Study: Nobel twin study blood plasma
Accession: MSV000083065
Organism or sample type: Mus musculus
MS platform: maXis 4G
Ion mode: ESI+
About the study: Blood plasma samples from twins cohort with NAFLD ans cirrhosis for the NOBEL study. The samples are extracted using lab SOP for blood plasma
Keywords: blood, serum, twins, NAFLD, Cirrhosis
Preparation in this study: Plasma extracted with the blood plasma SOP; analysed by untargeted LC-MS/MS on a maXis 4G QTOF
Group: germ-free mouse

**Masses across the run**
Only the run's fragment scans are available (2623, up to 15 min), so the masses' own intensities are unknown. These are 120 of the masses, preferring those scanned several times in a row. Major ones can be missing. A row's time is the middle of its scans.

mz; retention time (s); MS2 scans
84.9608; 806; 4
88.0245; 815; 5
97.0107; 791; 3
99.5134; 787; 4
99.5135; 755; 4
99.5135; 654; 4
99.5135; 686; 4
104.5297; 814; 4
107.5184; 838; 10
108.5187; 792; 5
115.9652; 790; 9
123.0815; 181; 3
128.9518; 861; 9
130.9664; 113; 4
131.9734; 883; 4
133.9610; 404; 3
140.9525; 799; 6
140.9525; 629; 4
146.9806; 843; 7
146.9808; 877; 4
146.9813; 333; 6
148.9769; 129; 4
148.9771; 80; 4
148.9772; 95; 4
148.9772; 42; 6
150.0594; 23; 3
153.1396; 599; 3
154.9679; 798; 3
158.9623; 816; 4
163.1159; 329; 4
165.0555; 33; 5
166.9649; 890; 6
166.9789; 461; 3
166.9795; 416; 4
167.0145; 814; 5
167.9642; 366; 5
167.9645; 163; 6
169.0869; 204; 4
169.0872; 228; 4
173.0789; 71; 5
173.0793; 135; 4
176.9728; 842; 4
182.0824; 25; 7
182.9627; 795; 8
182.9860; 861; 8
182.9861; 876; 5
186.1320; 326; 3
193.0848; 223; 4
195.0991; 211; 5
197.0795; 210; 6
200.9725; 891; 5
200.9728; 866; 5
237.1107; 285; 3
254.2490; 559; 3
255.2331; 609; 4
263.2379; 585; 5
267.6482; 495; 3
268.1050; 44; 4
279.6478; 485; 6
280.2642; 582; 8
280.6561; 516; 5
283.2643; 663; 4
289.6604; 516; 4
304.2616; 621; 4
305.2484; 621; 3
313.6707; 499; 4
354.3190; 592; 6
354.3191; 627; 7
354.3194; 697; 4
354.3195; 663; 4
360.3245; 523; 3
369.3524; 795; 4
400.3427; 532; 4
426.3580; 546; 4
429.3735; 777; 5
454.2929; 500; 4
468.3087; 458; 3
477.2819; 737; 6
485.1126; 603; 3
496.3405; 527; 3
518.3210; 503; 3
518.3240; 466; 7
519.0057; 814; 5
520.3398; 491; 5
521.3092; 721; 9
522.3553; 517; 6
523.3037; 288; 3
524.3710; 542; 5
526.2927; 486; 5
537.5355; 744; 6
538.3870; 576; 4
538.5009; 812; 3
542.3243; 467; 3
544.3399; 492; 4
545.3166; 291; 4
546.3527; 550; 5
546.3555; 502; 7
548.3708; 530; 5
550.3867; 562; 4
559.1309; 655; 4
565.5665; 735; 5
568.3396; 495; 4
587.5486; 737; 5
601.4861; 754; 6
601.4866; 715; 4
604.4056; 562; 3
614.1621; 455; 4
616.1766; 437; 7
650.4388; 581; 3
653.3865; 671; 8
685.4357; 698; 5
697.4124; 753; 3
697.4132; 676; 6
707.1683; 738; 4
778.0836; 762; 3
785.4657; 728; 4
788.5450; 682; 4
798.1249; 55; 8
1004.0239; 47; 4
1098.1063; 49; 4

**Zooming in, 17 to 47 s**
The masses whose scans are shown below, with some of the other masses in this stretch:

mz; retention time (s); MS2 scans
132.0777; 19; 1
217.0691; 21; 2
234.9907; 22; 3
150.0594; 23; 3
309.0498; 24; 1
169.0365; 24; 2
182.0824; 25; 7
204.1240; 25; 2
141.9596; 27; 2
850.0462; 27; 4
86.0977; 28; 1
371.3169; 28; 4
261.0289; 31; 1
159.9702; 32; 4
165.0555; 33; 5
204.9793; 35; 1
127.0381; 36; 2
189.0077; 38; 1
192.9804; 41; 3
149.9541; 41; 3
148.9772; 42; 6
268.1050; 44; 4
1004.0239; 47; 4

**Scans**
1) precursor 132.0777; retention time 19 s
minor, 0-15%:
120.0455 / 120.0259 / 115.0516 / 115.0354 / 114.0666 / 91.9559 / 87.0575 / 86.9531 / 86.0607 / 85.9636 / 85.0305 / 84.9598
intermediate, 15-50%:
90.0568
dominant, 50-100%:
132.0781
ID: Neutral losses: NH3 to 115.0516.

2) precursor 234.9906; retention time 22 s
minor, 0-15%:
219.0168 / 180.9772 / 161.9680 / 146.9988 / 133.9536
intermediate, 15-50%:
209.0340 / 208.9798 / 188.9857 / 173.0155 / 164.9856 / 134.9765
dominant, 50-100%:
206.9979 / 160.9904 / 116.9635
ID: Best ion formula, uncertain: C7H7O7S+.

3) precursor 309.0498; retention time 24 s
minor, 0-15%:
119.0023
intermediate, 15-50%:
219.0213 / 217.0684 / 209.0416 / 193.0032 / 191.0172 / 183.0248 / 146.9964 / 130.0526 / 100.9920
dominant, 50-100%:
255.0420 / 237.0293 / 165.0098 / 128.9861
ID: Neutral losses: C6H10O5 to 146.9964, C6H12O6 to 128.9861. Formula candidates: C12H15NaO6P+ 0.09.

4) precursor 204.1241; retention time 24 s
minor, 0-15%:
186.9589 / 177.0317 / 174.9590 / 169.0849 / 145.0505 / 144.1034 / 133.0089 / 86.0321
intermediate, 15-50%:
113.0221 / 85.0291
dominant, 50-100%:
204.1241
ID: Composition C9H18NO4+; not identified further. (p = 0.96). Likely class: Carboxylic acids and derivatives. This scan alone may not settle the call.
Assigned peaks: 85.0291 C4H5O2+; 145.0505 C6H9O4+ (C3H9N lost); 169.0849 C9H13O3+ (H2O + NH3 lost); 204.1241 precursor

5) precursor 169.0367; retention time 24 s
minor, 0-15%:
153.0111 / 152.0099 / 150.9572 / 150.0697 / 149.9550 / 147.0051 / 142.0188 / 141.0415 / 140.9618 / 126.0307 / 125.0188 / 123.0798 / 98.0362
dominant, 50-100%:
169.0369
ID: Likely Uric acid, O=c1[nH]c(=O)c2[nH]c(O)nc2[nH]1 (C5H4N4O3, [M+H]+). (p = 0.80). Likely class: Imidazopyrimidines. This scan alone may not settle the call.
Assigned peaks: 126.0307 C4H4N3O2+ (HNCO lost); 141.0415 C4H5N4O2+ (CO lost); 169.0369 precursor
Possible structures for C5H4N4O3 [M+H]+ (probability): Uric acid, O=c1[nH]c(=O)c2[nH]c(O)nc2[nH]1 (80%); 2,4-dihydro-1H-pyrazolo[4,3-d]pyrimidine-3,5,7-trione, O=c1[nH]c(=O)c2[nH][nH]c(=O)c2[nH]1 (3%); none of these (17%)

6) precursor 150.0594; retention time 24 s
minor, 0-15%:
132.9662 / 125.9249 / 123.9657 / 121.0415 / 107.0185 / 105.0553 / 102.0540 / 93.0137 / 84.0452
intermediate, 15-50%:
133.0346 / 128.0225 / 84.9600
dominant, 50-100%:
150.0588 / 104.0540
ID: Neutral losses: CH2O2 to 104.0540.

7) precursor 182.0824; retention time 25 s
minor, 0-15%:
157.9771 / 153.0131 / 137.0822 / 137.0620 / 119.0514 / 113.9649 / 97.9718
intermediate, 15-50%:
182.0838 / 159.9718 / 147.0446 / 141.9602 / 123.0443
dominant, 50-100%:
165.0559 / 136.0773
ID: Best ion formula, uncertain: C9H12NO3+. This scan alone may not settle the call.

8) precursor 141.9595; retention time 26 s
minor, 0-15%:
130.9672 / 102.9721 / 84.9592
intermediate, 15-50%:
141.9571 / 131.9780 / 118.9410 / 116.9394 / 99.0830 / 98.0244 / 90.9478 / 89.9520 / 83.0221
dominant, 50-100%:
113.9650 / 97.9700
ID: Likely inorganic or metal-containing ion. (p = 0.80)

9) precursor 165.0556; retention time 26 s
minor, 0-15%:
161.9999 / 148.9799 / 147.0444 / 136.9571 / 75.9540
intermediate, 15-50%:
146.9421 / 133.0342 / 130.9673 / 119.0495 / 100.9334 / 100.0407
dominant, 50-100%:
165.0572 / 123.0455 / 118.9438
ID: Neutral losses: H2O to 147.0444, C2H2O to 123.0455, CH2O2 to 119.0495.

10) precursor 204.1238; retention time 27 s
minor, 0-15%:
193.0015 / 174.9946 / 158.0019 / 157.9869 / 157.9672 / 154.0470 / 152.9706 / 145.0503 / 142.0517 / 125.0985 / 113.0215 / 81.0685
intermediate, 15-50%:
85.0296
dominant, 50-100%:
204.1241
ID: Composition C9H18NO4+; not identified further. This scan alone may not settle the call.

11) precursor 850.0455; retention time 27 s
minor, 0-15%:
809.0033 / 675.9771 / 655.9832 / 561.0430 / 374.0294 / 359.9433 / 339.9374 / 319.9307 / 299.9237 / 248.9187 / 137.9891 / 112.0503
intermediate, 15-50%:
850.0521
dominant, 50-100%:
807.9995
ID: Neutral losses: C3H6 to 807.9995.

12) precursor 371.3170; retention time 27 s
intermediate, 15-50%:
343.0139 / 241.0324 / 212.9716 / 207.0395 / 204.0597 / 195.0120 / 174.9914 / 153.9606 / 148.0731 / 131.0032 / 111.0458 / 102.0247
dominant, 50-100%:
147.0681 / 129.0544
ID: Best ion formula, uncertain: C22H43O4+. This scan alone may not settle the call. Some main peaks are unassigned, so the spectrum may be mixed.

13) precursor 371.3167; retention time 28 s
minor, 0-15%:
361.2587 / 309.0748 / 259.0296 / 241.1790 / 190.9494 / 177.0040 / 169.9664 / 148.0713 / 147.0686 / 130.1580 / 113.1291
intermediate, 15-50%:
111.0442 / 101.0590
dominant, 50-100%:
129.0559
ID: Composition C22H43O4+; not identified further.

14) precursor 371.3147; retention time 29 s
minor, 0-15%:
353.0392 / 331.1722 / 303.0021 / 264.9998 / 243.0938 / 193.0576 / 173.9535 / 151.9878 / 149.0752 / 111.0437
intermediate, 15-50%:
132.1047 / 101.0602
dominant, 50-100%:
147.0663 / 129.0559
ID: Best ion formula, uncertain: C22H43O4+.

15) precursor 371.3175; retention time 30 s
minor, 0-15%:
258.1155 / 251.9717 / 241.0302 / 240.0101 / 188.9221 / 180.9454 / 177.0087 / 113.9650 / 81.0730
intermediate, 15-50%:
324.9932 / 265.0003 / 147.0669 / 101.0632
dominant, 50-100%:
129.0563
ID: Best ion formula, uncertain: C22H43O4+. This scan alone may not settle the call. Some main peaks are unassigned, so the spectrum may be mixed.

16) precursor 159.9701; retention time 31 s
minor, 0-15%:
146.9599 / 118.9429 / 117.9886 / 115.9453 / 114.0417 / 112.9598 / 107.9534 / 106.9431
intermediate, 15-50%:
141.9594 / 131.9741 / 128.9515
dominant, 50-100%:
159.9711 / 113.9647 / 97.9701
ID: Best ion formula, uncertain: C4H2NO4S+. (p = 0.87).
Assigned peaks: 97.9701 C3NOS+ (CH2O3 lost); 113.9647 C3NO2S+ (CH2O2 lost); 131.9741 C3H2NO3S+ (CO lost); 141.9594 C4NO3S+ (H2O lost); 159.9711 precursor

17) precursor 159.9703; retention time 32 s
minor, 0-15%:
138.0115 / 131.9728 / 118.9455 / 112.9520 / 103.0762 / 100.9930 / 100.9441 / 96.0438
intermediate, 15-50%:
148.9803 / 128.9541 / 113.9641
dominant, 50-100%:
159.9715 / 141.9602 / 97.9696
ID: Likely inorganic or metal-containing ion. (p = 0.80)

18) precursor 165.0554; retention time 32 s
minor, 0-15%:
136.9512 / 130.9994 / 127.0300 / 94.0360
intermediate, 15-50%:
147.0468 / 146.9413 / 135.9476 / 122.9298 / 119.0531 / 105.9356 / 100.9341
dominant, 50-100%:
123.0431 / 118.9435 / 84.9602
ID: Composition C9H9O3+; not identified further. This scan alone may not settle the call. Some main peaks are unassigned, so the spectrum may be mixed.

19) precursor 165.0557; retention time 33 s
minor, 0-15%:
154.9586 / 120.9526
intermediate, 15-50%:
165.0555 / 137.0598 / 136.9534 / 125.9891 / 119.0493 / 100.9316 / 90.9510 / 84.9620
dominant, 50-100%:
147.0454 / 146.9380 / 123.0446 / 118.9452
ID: Composition C9H9O3+; not identified further. This scan alone may not settle the call. Some main peaks are unassigned, so the spectrum may be mixed.

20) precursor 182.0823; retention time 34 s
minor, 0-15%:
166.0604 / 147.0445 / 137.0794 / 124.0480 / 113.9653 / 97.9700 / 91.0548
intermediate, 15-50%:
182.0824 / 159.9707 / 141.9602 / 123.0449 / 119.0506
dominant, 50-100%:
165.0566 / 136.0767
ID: Best ion formula, uncertain: C9H12NO3+. This scan alone may not settle the call.

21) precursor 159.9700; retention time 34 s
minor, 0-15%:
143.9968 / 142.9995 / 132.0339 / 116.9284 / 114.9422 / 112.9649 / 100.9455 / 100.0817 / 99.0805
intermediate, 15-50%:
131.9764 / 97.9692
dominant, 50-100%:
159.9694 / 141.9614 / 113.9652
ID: Best ion formula, uncertain: C4H2NO4S+.

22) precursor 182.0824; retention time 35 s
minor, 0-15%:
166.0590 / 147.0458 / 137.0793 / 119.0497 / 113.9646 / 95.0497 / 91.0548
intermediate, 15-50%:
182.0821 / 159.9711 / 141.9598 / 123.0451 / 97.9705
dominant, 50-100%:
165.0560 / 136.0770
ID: Neutral losses: NH3 to 165.0560, H2O + NH3 to 147.0458, CH2O2 to 136.0770.

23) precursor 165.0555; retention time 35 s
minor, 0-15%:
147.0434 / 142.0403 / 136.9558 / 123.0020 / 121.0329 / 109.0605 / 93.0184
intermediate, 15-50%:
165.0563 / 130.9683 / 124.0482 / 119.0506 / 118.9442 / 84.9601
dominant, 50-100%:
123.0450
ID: Best ion formula, uncertain: C9H9O3+.

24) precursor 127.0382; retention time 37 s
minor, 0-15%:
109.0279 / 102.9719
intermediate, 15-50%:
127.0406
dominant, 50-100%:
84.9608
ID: Likely inorganic or metal-containing ion. (p = 0.80)

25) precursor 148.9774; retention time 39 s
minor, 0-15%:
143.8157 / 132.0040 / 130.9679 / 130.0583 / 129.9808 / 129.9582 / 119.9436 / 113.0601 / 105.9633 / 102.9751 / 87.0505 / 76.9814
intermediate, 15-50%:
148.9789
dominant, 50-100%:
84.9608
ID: Likely iron adduct ion: FeC2H7NO3+. (p = 0.96)

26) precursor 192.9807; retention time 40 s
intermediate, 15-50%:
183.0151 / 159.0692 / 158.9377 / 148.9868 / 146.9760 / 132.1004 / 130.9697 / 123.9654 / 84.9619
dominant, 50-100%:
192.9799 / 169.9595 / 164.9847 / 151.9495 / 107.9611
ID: Likely inorganic or metal-containing ion. (p = 0.65)

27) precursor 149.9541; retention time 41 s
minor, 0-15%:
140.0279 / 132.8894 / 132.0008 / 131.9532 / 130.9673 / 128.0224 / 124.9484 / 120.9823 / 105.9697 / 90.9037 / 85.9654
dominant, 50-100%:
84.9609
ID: Likely inorganic or metal-containing ion. (p = 0.80)

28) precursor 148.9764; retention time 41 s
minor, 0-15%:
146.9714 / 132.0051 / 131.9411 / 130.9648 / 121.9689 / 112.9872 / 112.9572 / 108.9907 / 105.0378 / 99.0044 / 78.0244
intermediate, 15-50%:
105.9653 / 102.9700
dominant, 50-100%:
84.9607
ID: Likely iron adduct ion: FeC2H7NO3+. This scan alone may not settle the call. (p = 0.94)

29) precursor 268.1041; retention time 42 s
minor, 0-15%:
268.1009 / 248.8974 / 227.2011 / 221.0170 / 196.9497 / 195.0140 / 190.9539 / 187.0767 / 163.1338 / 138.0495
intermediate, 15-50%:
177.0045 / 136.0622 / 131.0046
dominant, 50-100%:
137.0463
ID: Best ion formula, uncertain: C10H14N5O4+. (p = 0.80).
Assigned peaks: 136.0622 C5H6N5+; 137.0463 C5H5N4O+; 268.1009 precursor

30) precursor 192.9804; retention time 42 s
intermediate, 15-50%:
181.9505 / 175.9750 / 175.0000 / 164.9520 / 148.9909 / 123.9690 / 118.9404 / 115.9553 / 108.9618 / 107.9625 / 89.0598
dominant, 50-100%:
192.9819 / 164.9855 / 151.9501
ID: Likely inorganic or metal-containing ion. (p = 0.65)

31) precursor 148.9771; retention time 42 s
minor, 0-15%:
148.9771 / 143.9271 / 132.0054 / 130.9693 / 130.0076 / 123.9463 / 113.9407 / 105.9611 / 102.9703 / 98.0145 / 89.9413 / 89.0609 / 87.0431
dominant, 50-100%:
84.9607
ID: Likely iron adduct ion: FeC2H7NO3+. (p = 0.96)

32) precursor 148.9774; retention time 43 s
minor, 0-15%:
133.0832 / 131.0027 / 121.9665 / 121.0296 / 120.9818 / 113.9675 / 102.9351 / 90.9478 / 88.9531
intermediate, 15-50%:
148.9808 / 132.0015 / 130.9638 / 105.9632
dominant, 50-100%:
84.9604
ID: Likely inorganic or metal-containing ion. (p = 0.80)

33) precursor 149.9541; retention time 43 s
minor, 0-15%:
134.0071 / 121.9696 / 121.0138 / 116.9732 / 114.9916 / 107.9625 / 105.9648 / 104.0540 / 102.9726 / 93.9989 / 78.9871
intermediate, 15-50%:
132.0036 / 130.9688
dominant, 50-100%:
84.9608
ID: Likely inorganic or metal-containing ion. (p = 0.80)

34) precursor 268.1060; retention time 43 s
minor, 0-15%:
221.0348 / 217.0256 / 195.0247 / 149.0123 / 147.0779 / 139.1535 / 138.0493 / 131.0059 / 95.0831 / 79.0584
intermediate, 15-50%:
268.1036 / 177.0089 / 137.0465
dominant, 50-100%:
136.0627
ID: Neutral losses: C5H8O4 to 136.0627.

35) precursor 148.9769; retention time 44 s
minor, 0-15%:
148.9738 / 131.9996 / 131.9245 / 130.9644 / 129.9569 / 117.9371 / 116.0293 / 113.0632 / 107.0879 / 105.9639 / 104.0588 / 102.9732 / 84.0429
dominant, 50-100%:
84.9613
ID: Likely iron adduct ion: FeC2H7NO3+. (p = 0.96)

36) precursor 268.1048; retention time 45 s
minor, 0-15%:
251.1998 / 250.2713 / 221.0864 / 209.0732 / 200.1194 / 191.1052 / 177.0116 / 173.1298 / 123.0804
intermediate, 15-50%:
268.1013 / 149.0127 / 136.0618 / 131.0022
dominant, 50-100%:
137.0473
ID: Ion C10H14N5O4+, likely [M+H]+ of C10H13N5O4; structure open. This scan alone may not settle the call. (p = 0.88).
Assigned peaks: 136.0618 C5H6N5+; 137.0473 C7H7NO2+•; 268.1013 precursor
Possible structures for C10H13N5O4 [M+H]+ (probability): Adenosine, Nc1ncnc2c1ncn2C1OC(CO)C(O)C1O (32%); 2-(hydroxymethyl)-5-(2-imino-1H-purin-9-yl)oxolane-3,4-diol, N=c1nc2c(c[nH]1)ncn2C1OC(CO)C(O)C1O (3%); none of these (65%)

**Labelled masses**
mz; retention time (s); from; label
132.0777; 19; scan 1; not assigned
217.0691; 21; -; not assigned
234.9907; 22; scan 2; tentatively C7H7O7S+
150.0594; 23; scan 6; not assigned
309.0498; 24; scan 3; not assigned
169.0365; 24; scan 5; likely Uric acid, C5H4N4O3 [M+H]+
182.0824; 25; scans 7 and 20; tentatively C9H12NO3+
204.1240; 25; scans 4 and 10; probably C9H18NO4+
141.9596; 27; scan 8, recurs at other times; probably an inorganic or metal-containing ion (perhaps background, or a peak's tail)
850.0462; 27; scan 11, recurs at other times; not assigned (perhaps background, or a peak's tail)
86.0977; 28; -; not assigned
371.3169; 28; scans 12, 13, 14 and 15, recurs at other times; tentatively C22H43O4+ (the spectrum may be mixed) (perhaps background, or a peak's tail)
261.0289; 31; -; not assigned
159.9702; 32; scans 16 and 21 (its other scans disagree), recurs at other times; tentatively C4H2NO4S+ (perhaps background, or a peak's tail)
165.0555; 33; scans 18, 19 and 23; probably C9H9O3+ (the spectrum may be mixed)
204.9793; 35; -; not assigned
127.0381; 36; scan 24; probably an inorganic or metal-containing ion
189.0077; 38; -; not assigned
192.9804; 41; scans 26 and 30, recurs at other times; probably an inorganic or metal-containing ion (perhaps background, or a peak's tail)
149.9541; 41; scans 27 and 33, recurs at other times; probably an inorganic or metal-containing ion (perhaps background, or a peak's tail)
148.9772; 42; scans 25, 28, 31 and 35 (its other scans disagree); probably an iron adduct ion
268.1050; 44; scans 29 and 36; probably C10H13N5O4 [M+H]+
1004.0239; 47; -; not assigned